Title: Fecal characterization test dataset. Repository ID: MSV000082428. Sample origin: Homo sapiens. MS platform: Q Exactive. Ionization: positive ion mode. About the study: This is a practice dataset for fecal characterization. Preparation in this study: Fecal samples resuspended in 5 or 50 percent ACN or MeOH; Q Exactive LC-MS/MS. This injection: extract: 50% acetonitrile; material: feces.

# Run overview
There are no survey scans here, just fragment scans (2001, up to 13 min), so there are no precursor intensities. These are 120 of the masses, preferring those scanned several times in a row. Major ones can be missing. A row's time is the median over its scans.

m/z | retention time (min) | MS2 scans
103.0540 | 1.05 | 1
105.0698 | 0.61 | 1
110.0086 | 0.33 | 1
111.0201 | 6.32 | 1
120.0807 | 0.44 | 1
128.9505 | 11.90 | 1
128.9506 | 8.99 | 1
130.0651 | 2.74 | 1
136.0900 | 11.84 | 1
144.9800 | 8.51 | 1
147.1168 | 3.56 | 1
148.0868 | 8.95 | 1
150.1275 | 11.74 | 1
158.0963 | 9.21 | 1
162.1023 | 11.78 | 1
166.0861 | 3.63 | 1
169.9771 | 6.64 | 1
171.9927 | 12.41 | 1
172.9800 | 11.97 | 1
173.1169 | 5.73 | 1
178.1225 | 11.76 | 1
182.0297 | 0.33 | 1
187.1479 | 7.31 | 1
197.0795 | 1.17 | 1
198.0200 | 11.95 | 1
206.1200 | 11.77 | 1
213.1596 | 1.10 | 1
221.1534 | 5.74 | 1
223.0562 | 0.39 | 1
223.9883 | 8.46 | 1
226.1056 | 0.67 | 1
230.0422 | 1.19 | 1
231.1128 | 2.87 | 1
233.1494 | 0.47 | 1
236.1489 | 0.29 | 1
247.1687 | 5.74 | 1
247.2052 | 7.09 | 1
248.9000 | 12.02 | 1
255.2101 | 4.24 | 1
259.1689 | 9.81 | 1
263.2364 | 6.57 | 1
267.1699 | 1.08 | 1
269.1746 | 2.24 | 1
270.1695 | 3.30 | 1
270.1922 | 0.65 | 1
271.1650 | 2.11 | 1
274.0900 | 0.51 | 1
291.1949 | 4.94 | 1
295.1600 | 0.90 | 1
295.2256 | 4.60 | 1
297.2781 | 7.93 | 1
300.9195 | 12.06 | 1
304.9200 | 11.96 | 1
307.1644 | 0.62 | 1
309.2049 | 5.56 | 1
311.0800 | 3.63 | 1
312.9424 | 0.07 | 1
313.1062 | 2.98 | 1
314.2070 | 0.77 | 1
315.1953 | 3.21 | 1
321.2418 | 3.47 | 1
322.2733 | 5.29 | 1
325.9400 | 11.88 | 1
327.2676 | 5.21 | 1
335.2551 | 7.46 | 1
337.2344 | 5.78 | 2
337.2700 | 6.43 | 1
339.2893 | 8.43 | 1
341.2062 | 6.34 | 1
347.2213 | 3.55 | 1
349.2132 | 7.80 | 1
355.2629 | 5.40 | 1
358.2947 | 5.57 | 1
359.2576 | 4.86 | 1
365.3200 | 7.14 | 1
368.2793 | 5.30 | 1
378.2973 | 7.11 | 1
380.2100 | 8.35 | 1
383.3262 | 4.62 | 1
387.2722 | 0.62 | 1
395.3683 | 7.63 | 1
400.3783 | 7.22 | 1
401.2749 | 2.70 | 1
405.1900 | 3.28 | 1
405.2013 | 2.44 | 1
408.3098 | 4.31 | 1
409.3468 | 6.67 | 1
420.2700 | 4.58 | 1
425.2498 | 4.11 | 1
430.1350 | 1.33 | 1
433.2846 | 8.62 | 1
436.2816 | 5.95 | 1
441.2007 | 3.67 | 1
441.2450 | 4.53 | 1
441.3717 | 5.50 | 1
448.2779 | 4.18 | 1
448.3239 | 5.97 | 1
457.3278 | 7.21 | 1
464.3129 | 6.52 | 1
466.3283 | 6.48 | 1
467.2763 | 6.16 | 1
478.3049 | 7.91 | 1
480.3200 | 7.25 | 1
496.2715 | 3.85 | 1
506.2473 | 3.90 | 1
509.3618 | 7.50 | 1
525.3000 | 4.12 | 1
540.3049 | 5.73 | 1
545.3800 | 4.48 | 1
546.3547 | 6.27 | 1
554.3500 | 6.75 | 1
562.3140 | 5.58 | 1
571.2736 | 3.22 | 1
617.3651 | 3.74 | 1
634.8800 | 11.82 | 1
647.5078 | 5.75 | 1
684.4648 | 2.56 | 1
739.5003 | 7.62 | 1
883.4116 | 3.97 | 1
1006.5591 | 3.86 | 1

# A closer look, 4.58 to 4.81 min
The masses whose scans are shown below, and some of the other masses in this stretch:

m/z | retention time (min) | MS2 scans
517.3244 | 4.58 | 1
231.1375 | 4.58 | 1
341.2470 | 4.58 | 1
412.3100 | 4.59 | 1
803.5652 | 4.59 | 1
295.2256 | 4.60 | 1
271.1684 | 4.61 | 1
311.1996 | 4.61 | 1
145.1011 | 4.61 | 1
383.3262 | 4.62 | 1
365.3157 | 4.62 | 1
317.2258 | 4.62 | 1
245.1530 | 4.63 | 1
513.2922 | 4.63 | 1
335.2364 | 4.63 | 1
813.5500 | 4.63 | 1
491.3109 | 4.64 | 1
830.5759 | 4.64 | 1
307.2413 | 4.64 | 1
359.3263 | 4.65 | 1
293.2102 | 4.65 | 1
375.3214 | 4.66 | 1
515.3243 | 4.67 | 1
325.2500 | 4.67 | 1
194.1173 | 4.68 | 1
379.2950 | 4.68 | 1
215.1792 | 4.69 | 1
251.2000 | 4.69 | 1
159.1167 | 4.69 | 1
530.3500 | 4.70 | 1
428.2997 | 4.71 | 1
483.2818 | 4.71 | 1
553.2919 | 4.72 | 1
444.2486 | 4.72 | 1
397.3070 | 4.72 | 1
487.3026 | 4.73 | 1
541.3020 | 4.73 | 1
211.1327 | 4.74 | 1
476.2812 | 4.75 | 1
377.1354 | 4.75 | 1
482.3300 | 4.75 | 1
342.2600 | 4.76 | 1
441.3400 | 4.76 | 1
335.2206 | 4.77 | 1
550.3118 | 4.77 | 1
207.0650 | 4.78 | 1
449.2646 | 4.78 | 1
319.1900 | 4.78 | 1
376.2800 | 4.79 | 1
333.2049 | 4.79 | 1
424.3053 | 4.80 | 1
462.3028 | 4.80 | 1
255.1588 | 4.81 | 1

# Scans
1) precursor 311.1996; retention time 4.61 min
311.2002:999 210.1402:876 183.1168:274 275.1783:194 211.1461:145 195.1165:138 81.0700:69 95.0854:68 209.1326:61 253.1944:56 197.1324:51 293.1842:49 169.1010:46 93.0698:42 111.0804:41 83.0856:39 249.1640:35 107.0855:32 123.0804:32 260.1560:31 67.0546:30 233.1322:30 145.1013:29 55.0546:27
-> The ion is C21H27O2+. Confidence 0.93.
Peaks:
  81.0700 C6H9+
  83.0856 C6H11+
  93.0698 C7H9+
  95.0854 C7H11+
  111.0804 C7H11O+
  169.1010 C13H13+
  183.1168 C14H15+
  195.1165 C15H15+
  197.1324 C15H17+
  209.1326 C16H17+
  210.1402 C16H18+•
  249.1640 C19H21+
  253.1944 C19H25+
  275.1783 C21H23+
  311.2002 C21H27O2+ precursor

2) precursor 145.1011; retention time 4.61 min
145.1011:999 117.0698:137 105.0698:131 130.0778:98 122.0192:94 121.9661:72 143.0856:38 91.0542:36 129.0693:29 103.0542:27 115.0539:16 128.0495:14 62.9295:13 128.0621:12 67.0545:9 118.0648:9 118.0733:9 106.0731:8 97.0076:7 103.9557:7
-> The ion is C11H13+. Confidence 1.00.
Peaks:
  67.0545 C5H7+
  91.0542 C7H7+
  103.0542 C8H7+
  105.0698 C8H9+
  115.0539 C9H7+
  117.0698 C9H9+
  129.0693 C10H9+
  130.0778 C10H10+•
  145.1011 C11H13+ precursor

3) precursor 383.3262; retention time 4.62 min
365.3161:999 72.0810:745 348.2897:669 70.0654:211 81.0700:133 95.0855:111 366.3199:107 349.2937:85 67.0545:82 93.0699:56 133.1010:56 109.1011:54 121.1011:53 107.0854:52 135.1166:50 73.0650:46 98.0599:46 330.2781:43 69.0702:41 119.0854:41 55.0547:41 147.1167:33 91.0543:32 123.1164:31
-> Likely formula C22H42N2O3 ([M+H]+, ion C22H43N2O3+). Confidence 0.98.
Peaks:
  55.0547 C4H7+
  67.0545 C5H7+
  69.0702 C5H9+
  70.0654 C4H8N+
  72.0810 C4H10N+
  73.0650 C4H9O+
  81.0700 C6H9+
  93.0699 C7H9+
  95.0855 C7H11+
  98.0599 C5H8NO+
  107.0854 C8H11+
  109.1011 C8H13+
  119.0854 C9H11+
  121.1011 C9H13+
  133.1010 C10H13+
  135.1166 C10H15+
  330.2781 C22H36NO+
  348.2897 C22H38NO2+
  365.3161 C22H41N2O2+

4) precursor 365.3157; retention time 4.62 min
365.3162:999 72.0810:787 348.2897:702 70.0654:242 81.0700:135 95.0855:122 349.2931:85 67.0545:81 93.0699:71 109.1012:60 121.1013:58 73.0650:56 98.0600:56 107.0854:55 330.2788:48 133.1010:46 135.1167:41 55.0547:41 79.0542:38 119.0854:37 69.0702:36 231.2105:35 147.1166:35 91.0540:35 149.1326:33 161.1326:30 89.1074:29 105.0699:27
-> Comes out with scan 3, and the two masses fit one molecule, C22H42N2O3, as [M+H]+ there and [M+H-H2O]+ here. That would make the ion C22H41N2O2+.
Peaks:
  55.0547 C4H7+
  67.0545 C5H7+
  69.0702 C5H9+
  70.0654 C4H8N+
  72.0810 C4H10N+
  73.0650 C4H9O+
  79.0542 C6H7+
  81.0700 C6H9+
  91.0540 C7H7+
  93.0699 C7H9+
  95.0855 C7H11+
  98.0600 C5H8NO+
  107.0854 C8H11+
  109.1012 C8H13+
  119.0854 C9H11+
  121.1013 C9H13+
  133.1010 C10H13+
  135.1167 C10H15+
  147.1166 C11H15+
  149.1326 C11H17+
  231.2105 C17H27+
  330.2788 C22H36NO+
  348.2897 C22H38NO2+
  365.3162 C22H41N2O2+ precursor

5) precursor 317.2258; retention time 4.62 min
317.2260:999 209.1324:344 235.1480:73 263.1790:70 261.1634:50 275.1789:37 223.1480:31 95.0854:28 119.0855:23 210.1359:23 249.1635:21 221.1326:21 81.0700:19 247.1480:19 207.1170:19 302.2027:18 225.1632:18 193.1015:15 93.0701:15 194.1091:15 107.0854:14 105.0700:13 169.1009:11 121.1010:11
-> Best ion formula, uncertain: C24H29+. Confidence 0.52.
Peaks:
  81.0700 C6H9+
  93.0701 C7H9+
  95.0854 C7H11+
  107.0854 C8H11+
  119.0855 C9H11+
  193.1015 C15H13+
  207.1170 C16H15+
  209.1324 C16H17+
  221.1326 C17H17+
  223.1480 C17H19+
  225.1632 C17H21+
  235.1480 C18H19+
  247.1480 C19H19+
  249.1635 C19H21+
  261.1634 C20H21+
  263.1790 C20H23+
  275.1789 C21H23+
  317.2260 C24H29+ precursor

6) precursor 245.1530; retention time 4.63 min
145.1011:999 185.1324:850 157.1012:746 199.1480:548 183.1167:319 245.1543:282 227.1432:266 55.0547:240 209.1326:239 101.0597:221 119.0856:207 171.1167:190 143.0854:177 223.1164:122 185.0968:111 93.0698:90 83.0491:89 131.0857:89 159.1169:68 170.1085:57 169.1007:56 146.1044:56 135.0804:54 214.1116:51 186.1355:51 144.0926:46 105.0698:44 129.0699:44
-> The ion is C16H21O2+. Confidence 0.99.
Peaks:
  55.0547 C4H7+
  83.0491 C5H7O+
  93.0698 C7H9+
  101.0597 C5H9O2+
  105.0698 C8H9+
  119.0856 C9H11+
  129.0699 C10H9+
  131.0857 C10H11+
  135.0804 C9H11O+
  143.0854 C11H11+
  145.1011 C11H13+
  157.1012 C12H13+
  159.1169 C12H15+
  169.1007 C13H13+
  171.1167 C13H15+
  183.1167 C14H15+
  185.0968 C13H13O+
  185.1324 C14H17+
  199.1480 C15H19+
  209.1326 C16H17+
  227.1432 C16H19O+
  245.1543 C16H21O2+ precursor

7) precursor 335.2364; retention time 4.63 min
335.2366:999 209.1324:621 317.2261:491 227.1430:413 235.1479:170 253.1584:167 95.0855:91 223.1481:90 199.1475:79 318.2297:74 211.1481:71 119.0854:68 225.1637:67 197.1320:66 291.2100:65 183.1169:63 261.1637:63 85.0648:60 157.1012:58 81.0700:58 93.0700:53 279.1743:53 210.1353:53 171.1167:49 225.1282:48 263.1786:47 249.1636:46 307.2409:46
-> Best ion formula, uncertain: C24H31O+. Confidence 0.85.
Peaks:
  81.0700 C6H9+
  85.0648 C5H9O+
  93.0700 C7H9+
  95.0855 C7H11+
  119.0854 C9H11+
  157.1012 C12H13+
  171.1167 C13H15+
  183.1169 C14H15+
  197.1320 C15H17+
  199.1475 C15H19+
  209.1324 C16H17+
  211.1481 C16H19+
  223.1481 C17H19+
  225.1282 C16H17O+
  225.1637 C17H21+
  227.1430 C16H19O+
  235.1479 C18H19+
  249.1636 C19H21+
  253.1584 C18H21O+
  261.1637 C20H21+
  263.1786 C20H23+
  279.1743 C20H23O+
  291.2100 C22H27+
  307.2409 C23H31+
  317.2261 C24H29+
  335.2366 C24H31O+ precursor

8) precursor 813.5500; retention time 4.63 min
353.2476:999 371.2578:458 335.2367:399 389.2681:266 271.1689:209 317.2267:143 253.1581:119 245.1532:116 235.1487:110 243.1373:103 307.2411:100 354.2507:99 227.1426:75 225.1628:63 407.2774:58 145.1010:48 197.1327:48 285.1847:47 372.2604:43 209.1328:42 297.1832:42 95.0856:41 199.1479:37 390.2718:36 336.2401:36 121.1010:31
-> The ion is C48H77O10+. Confidence 1.00. Class: Steroids and steroid derivatives.
Peaks:
  95.0856 C7H11+
  145.1010 C11H13+
  197.1327 C15H17+
  209.1328 C16H17+
  225.1628 C17H21+
  227.1426 C16H19O+
  235.1487 C18H19+
  243.1373 C16H19O2+
  245.1532 C16H21O2+
  253.1581 C18H21O+
  271.1689 C18H23O2+
  285.1847 C19H25O2+
  307.2411 C23H31+
  317.2267 C24H29+
  335.2367 C24H31O+
  353.2476 C24H33O2+
  371.2578 C24H35O3+
  389.2681 C24H37O4+
  407.2774 C24H39O5+

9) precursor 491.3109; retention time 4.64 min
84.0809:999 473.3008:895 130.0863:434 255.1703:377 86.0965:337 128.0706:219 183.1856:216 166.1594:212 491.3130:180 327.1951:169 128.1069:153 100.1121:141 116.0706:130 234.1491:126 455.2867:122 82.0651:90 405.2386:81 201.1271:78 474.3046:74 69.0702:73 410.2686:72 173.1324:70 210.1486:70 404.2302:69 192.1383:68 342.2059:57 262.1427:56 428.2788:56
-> Best ion formula, uncertain: C27H43N2O6+. Confidence 0.77.
Peaks:
  69.0702 C5H9+
  82.0651 C5H8N+
  84.0809 C5H10N+
  86.0965 C5H12N+
  100.1121 C6H14N+
  116.0706 C5H10NO2+
  128.0706 C6H10NO2+
  128.1069 C7H14NO+
  130.0863 C6H12NO2+
  166.1594 C11H20N+
  173.1324 C13H17+
  183.1856 C11H23N2+
  192.1383 C12H18NO+
  201.1271 C14H17O+
  210.1486 C12H20NO2+
  234.1491 C14H20NO2+
  255.1703 C13H23N2O3+
  262.1427 C15H20NO3+
  327.1951 C21H27O3+
  342.2059 C21H28NO3+
  405.2386 C22H33N2O5+
  410.2686 C26H36NO3+
  428.2788 C26H38NO4+
  473.3008 C27H41N2O5+
  491.3130 C27H43N2O6+ precursor

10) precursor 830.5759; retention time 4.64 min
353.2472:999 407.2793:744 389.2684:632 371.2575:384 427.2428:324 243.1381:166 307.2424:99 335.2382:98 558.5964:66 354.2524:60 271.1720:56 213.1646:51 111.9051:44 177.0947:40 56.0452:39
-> [2M+NH4]+ of C24H38O5; a weak lead is 3-Dehydrocholic acid, CC(CCC(=O)O)C1CCC2C3C(O)CC4CC(=O)CCC4(C)C3CC(O)C12C or something close to it. Confidence 0.70. Class: Steroids and steroid derivatives. Another ion of the same compound would help confirm this.
Peaks:
  213.1646 C16H21+
  243.1381 C16H19O2+
  307.2424 C23H31+
  353.2472 C24H33O2+
  371.2575 C24H35O3+
  389.2684 C24H37O4+
  407.2793 C24H39O5+
  427.2428 C33H31+

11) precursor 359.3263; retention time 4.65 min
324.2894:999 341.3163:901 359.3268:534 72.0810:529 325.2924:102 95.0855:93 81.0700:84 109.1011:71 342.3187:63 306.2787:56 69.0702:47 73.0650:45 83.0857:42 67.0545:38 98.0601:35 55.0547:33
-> Likely formula C20H42N2O3 ([M+H]+, ion C20H43N2O3+). Confidence 1.00.
Peaks:
  69.0702 C5H9+
  72.0810 C4H10N+
  73.0650 C4H9O+
  81.0700 C6H9+
  83.0857 C6H11+
  95.0855 C7H11+
  109.1011 C8H13+
  306.2787 C20H36NO+
  324.2894 C20H38NO2+
  341.3163 C20H41N2O2+
  359.3268 C20H43N2O3+ precursor
Chance of each structure for C20H42N2O3 [M+H]+:
  NCCCCNC(=O)CCCCCCCCC(O)CCCCCCO (in silico) 9%
  NCCCCNC(=O)CCCCCCCC(O)CCCCCCCO (in silico) 7%
  other 84%

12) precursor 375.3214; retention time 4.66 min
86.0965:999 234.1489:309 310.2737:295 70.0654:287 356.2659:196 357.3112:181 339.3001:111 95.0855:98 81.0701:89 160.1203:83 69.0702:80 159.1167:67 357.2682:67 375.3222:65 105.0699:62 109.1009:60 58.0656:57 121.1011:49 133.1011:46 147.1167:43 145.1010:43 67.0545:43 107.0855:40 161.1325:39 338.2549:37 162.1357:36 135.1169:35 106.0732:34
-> The ion is C20H43N2O4+. Confidence 0.94.
Peaks:
  58.0656 C3H8N+
  67.0545 C5H7+
  69.0702 C5H9+
  70.0654 C4H8N+
  81.0701 C6H9+
  86.0965 C5H12N+
  95.0855 C7H11+
  105.0699 C8H9+
  107.0855 C8H11+
  109.1009 C8H13+
  121.1011 C9H13+
  133.1011 C10H13+
  145.1010 C11H13+
  147.1167 C11H15+
  159.1167 C12H15+
  310.2737 C19H36NO2+
  339.3001 C20H39N2O2+
  357.3112 C20H41N2O3+
  375.3222 C20H43N2O4+ precursor

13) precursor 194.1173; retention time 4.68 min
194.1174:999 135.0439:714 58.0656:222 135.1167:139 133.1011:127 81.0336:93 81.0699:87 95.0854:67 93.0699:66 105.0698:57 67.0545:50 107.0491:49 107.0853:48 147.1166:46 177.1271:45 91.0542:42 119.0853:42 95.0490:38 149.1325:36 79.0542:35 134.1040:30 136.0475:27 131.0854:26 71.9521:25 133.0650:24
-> The ion is C11H16NO2+. Confidence 1.00.
Peaks:
  58.0656 C3H8N+
  67.0545 C5H7+
  79.0542 C6H7+
  81.0336 C5H5O+
  81.0699 C6H9+
  91.0542 C7H7+
  93.0699 C7H9+
  95.0490 C6H7O+
  95.0854 C7H11+
  105.0698 C8H9+
  107.0491 C7H7O+
  107.0853 C8H11+
  119.0853 C9H11+
  133.1011 C10H13+
  135.0439 C8H7O2+
  135.1167 C10H15+
  194.1174 C11H16NO2+ precursor

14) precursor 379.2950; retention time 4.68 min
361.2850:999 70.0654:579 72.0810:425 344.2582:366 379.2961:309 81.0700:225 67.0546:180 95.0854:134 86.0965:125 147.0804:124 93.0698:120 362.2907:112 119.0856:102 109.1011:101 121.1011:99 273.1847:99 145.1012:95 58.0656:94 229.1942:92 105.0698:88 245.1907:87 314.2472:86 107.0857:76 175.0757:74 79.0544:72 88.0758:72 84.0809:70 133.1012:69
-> Best ion formula, uncertain: C22H39N2O3+. Confidence 0.89.
Peaks:
  58.0656 C3H8N+
  67.0546 C5H7+
  70.0654 C4H8N+
  72.0810 C4H10N+
  79.0544 C6H7+
  81.0700 C6H9+
  84.0809 C5H10N+
  86.0965 C5H12N+
  88.0758 C4H10NO+
  93.0698 C7H9+
  95.0854 C7H11+
  105.0698 C8H9+
  107.0857 C8H11+
  109.1011 C8H13+
  119.0856 C9H11+
  121.1011 C9H13+
  133.1012 C10H13+
  145.1012 C11H13+
  147.0804 C10H11O+
  175.0757 C11H11O2+
  229.1942 C17H25+
  245.1907 C17H25O+
  314.2472 C21H32NO+
  344.2582 C22H34NO2+
  361.2850 C22H37N2O2+
  379.2961 C22H39N2O3+ precursor

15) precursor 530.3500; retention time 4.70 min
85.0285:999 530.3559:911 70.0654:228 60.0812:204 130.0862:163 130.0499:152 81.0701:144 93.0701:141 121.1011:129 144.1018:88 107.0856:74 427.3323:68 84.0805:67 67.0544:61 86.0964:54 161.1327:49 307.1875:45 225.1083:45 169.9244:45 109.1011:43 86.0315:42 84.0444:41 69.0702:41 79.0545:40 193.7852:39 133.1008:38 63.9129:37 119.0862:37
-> Ranked ion formulas (unconfirmed): C28H52NO6S+ 0.57. The first would be C28H51NO6S as [M+H]+. Assuming C28H52NO6S+: peaks explained: 161.1327 C12H17+, 144.1018 C7H14NO2+, 130.0862 C6H12NO2+, 130.0499 C5H8NO3+, 121.1011 C9H13+, 109.1011 C8H13+, 107.0856 C8H11+, 93.0701 C7H9+, 86.0964 C5H12N+, 85.0285 C4H5O2+, 84.0805 C5H10N+, 84.0444 C4H6NO+, 81.0701 C6H9+, 79.0545 C6H7+, 70.0654 C4H8N+, 69.0702 C5H9+, 67.0544 C5H7+, 60.0812 C3H10N+.

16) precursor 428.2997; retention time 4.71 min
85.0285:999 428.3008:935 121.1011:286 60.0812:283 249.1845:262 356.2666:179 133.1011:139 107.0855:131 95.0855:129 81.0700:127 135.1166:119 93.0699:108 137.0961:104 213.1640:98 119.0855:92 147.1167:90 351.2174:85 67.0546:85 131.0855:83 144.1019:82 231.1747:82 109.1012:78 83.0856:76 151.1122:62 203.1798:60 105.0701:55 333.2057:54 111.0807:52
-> Lipid: CAR 16:2;O2 (C23H41NO6, [M+H]+).
Peaks:
  60.0812 C3H10N+
  67.0546 C5H7+
  81.0700 C6H9+
  83.0856 C6H11+
  85.0285 C4H5O2+
  93.0699 C7H9+
  95.0855 C7H11+
  105.0701 C8H9+
  107.0855 C8H11+
  109.1012 C8H13+
  111.0807 C7H11O+
  119.0855 C9H11+
  121.1011 C9H13+
  131.0855 C10H11+
  133.1011 C10H13+
  135.1166 C10H15+
  137.0961 C9H13O+
  144.1019 C7H14NO2+
  147.1167 C11H15+
  151.1122 C10H15O+
  203.1798 C15H23+
  213.1640 C16H21+
  231.1747 C16H23O+
  249.1845 C16H25O2+
  333.2057 C20H29O4+
  351.2174 C20H31O5+
  428.3008 C23H42NO6+ precursor

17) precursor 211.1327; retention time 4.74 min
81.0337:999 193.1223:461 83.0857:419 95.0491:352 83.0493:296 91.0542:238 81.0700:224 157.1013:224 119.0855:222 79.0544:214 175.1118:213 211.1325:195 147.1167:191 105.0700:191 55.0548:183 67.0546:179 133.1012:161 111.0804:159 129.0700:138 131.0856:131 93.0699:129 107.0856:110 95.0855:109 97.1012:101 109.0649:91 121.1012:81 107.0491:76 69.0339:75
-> Level 3: related to the [M+H-H2O]+ ion of Dodecanedioic acid, O=C(O)CCCCCCCCCCC(=O)O, with -H2 (-2.0157 Da). (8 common, 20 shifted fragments) That gives C12H19O3+. Treat the relationship as a lead only.
Peaks:
  55.0548 C4H7+
  67.0546 C5H7+
  69.0339 C4H5O+
  79.0544 C6H7+
  81.0337 C5H5O+
  81.0700 C6H9+
  83.0493 C5H7O+
  83.0857 C6H11+
  91.0542 C7H7+
  93.0699 C7H9+
  95.0491 C6H7O+
  95.0855 C7H11+
  97.1012 C7H13+
  105.0700 C8H9+
  107.0856 C8H11+
  109.0649 C7H9O+
  111.0804 C7H11O+
  119.0855 C9H11+
  121.1012 C9H13+
  129.0700 C10H9+
  131.0856 C10H11+
  133.1012 C10H13+
  147.1167 C11H15+
  157.1013 C12H13+
  211.1325 C12H19O3+ precursor

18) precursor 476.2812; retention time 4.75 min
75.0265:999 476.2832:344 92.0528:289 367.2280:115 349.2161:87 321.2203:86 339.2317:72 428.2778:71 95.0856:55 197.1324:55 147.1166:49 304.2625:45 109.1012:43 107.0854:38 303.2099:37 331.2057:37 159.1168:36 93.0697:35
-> Likely formula C27H41NO4S ([M+H]+, ion C27H42NO4S+). Confidence 0.91. Class: Steroids and steroid derivatives.
Peaks:
  75.0265 C3H7S+
  92.0528 C3H10NS+
  95.0856 C7H11+
  109.1012 C8H13+
  147.1166 C11H15+
  197.1324 C15H17+
  304.2625 C20H34NO+
  321.2203 C23H29O+
  339.2317 C23H31O2+
  349.2161 C24H29O2+
  367.2280 C24H31O3+
  428.2778 C26H38NO4+
  476.2832 C27H42NO4S+ precursor
Chance of each structure for C27H41NO4S [M+H]+:
  CSCCNC(=O)CCC(C)C1CCC2C3CC(=O)C4CC(=O)CCC4(C)C3CC(=O)C12C (in silico) 17%
  CSCCNC(=O)CCC(C)C1CCC2C3C(=O)CC4CC(=O)CCC4(C)C3CC(=O)C12C (in silico) 6%
  other 77%

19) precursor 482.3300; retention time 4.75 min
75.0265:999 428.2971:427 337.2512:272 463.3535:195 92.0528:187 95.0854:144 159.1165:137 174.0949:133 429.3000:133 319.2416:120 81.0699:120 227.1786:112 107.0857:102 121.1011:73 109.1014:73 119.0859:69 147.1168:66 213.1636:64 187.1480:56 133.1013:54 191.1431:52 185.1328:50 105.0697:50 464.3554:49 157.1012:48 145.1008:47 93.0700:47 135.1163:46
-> Likely formula C27H47NO4S ([M+H]+, ion C27H48NO4S+). Confidence 0.94. Class: Steroids and steroid derivatives.
Peaks:
  75.0265 C3H7S+
  81.0699 C6H9+
  92.0528 C3H10NS+
  93.0700 C7H9+
  95.0854 C7H11+
  105.0697 C8H9+
  107.0857 C8H11+
  109.1014 C8H13+
  119.0859 C9H11+
  121.1011 C9H13+
  133.1013 C10H13+
  135.1163 C10H15+
  145.1008 C11H13+
  147.1168 C11H15+
  157.1012 C12H13+
  159.1165 C12H15+
  174.0949 C8H16NOS+
  185.1328 C14H17+
  187.1480 C14H19+
  191.1431 C13H19O+
  213.1636 C16H21+
  227.1786 C17H23+
  319.2416 C24H31+
  337.2512 C24H33O+
  428.2971 C27H42NOS+
Chance of each structure for C27H47NO4S [M+H]+:
  CSCCNC(=O)CCC(C)C1CCC2C3C(O)CC4CC(O)CCC4(C)C3CC(O)C12C 45%
  CSCCNC(=O)CCC(C)C1CCC2C3C(O)C(O)C4CC(O)CCC4(C)C3CCC12C 14%
  CSCCNC(=O)CCC(C)C1C(O)CC2C3C(O)CC4CC(O)CCC4(C)C3CCC21C (in silico) 3%
  other 38%

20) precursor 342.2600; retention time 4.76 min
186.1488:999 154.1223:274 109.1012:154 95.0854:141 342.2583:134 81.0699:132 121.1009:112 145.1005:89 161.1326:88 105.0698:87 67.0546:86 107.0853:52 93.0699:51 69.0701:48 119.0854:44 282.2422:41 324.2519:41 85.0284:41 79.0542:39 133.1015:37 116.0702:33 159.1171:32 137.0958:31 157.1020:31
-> Low-mass fragments fit 121.1009 C9H13+, 109.1012 C8H13+, 107.0853 C8H11+, 105.0698 C8H9+, 95.0854 C7H11+, 93.0699 C7H9+, 81.0699 C6H9+, 67.0546 C5H7+.

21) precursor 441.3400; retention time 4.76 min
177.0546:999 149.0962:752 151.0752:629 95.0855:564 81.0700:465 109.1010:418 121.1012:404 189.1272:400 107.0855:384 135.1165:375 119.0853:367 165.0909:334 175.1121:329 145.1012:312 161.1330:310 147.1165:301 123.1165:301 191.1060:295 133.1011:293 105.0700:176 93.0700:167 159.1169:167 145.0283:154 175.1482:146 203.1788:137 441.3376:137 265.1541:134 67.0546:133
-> Low-mass fragments fit 161.1330 C12H17+, 159.1169 C12H15+, 149.0962 C10H13O+, 147.1165 C11H15+, 145.1012 C11H13+, 135.1165 C10H15+, 133.1011 C10H13+, 123.1165 C9H15+, 121.1012 C9H13+, 119.0853 C9H11+, 109.1010 C8H13+, 107.0855 C8H11+, 105.0700 C8H9+, 95.0855 C7H11+, 93.0700 C7H9+, 81.0700 C6H9+, 67.0546 C5H7+.

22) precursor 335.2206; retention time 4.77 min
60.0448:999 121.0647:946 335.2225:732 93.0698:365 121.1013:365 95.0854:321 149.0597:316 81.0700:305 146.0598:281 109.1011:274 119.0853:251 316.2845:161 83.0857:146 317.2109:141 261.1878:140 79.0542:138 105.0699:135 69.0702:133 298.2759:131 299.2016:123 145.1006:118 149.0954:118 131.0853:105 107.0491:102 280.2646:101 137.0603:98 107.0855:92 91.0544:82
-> The ion is C20H31O4+. Confidence 0.99.
Peaks:
  69.0702 C5H9+
  79.0542 C6H7+
  81.0700 C6H9+
  83.0857 C6H11+
  91.0544 C7H7+
  93.0698 C7H9+
  95.0854 C7H11+
  105.0699 C8H9+
  107.0491 C7H7O+
  107.0855 C8H11+
  109.1011 C8H13+
  119.0853 C9H11+
  121.0647 C8H9O+
  121.1013 C9H13+
  131.0853 C10H11+
  137.0603 C8H9O2+
  145.1006 C11H13+
  149.0597 C9H9O2+
  149.0954 C10H13O+
  299.2016 C20H27O2+
  317.2109 C20H29O3+
  335.2225 C20H31O4+ precursor

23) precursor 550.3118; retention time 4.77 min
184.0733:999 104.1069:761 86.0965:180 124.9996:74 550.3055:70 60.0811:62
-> The ion is C26H49NO9P+. Confidence 0.93. Class: Glycerophospholipids.
Peaks:
  60.0811 C3H10N+
  86.0965 C5H12N+
  104.1069 C5H14NO+
  124.9996 C2H6O4P+
  184.0733 C5H15NO4P+

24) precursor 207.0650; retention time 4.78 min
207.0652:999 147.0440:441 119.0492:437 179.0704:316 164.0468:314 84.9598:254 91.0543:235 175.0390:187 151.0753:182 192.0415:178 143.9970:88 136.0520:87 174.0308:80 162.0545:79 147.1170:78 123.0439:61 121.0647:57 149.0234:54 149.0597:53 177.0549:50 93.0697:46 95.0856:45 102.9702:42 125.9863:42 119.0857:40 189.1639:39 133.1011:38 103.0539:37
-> The ion is C11H11O4+. Confidence 1.00.
Peaks:
  91.0543 C7H7+
  93.0697 C7H9+
  103.0539 C8H7+
  119.0492 C8H7O+
  119.0857 C9H11+
  121.0647 C8H9O+
  123.0439 C7H7O2+
  136.0520 C8H8O2+•
  147.0440 C9H7O2+
  149.0234 C8H5O3+
  149.0597 C9H9O2+
  151.0753 C9H11O2+
  164.0468 C9H8O3+•
  174.0308 C10H6O3+•
  175.0390 C10H7O3+
  177.0549 C10H9O3+
  179.0704 C10H11O3+
  192.0415 C10H8O4+•
  207.0652 C11H11O4+ precursor

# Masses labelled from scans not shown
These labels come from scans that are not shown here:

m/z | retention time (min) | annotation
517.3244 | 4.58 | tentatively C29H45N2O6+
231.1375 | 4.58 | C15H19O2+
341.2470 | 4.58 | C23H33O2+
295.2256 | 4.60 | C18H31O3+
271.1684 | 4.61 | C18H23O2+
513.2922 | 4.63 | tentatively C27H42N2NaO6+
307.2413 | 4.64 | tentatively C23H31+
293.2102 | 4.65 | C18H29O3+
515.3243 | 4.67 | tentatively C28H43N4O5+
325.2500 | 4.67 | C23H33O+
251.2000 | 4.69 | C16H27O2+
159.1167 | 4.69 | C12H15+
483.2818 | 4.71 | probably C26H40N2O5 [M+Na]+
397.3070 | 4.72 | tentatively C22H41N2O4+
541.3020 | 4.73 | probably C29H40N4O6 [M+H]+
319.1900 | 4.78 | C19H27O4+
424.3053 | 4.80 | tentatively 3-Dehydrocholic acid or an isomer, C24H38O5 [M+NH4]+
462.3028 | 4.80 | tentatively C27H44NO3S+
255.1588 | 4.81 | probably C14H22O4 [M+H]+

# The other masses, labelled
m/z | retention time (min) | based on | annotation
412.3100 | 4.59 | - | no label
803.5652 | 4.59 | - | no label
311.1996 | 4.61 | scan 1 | C21H27O2+
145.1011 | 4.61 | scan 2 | C11H13+
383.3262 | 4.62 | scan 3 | probably C22H42N2O3 [M+H]+
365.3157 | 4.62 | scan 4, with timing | probably [M+H-H2O]+ of the molecule that gives 383.3262 (C22H42N2O3)
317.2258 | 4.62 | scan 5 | tentatively C24H29+
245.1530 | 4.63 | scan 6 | C16H21O2+
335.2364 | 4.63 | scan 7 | tentatively C24H31O+
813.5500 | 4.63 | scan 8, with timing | probably [2M+H]+ of the molecule that gives 830.5759 (tentatively 3-Dehydrocholic acid or an isomer)
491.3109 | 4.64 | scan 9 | tentatively C27H43N2O6+
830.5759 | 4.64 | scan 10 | tentatively 3-Dehydrocholic acid or an isomer, C24H38O5 [2M+NH4]+
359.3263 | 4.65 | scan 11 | probably C20H42N2O3 [M+H]+
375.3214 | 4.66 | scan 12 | C20H43N2O4+
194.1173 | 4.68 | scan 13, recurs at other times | C11H16NO2+ (perhaps background, or a peak's tail)
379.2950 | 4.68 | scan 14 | tentatively C22H39N2O3+
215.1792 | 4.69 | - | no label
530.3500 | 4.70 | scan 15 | no label
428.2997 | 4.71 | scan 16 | CAR 16:2;O2, C23H41NO6 [M+H]+
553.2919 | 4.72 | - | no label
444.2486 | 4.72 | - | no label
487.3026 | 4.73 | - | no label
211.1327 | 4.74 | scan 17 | C12H19O3+
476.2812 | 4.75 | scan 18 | probably C27H41NO4S [M+H]+
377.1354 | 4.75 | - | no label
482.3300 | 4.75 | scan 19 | probably C27H47NO4S [M+H]+
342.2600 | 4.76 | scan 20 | no label
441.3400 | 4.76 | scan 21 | no label
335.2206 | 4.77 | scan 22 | C20H31O4+
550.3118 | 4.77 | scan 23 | C26H49NO9P+
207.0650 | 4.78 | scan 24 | C11H11O4+
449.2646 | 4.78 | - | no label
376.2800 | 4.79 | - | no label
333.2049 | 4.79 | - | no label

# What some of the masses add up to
- At 4.62 min, 2 masses probably come from one molecule, C22H42N2O3: 383.3262 [M+H]+ and 365.3157 [M+H-H2O]+.
- At 4.64 min, 2 masses probably come from one molecule, tentatively 3-Dehydrocholic acid or an isomer (C24H38O5): 830.5759 [2M+NH4]+ and 813.5500 [2M+H]+.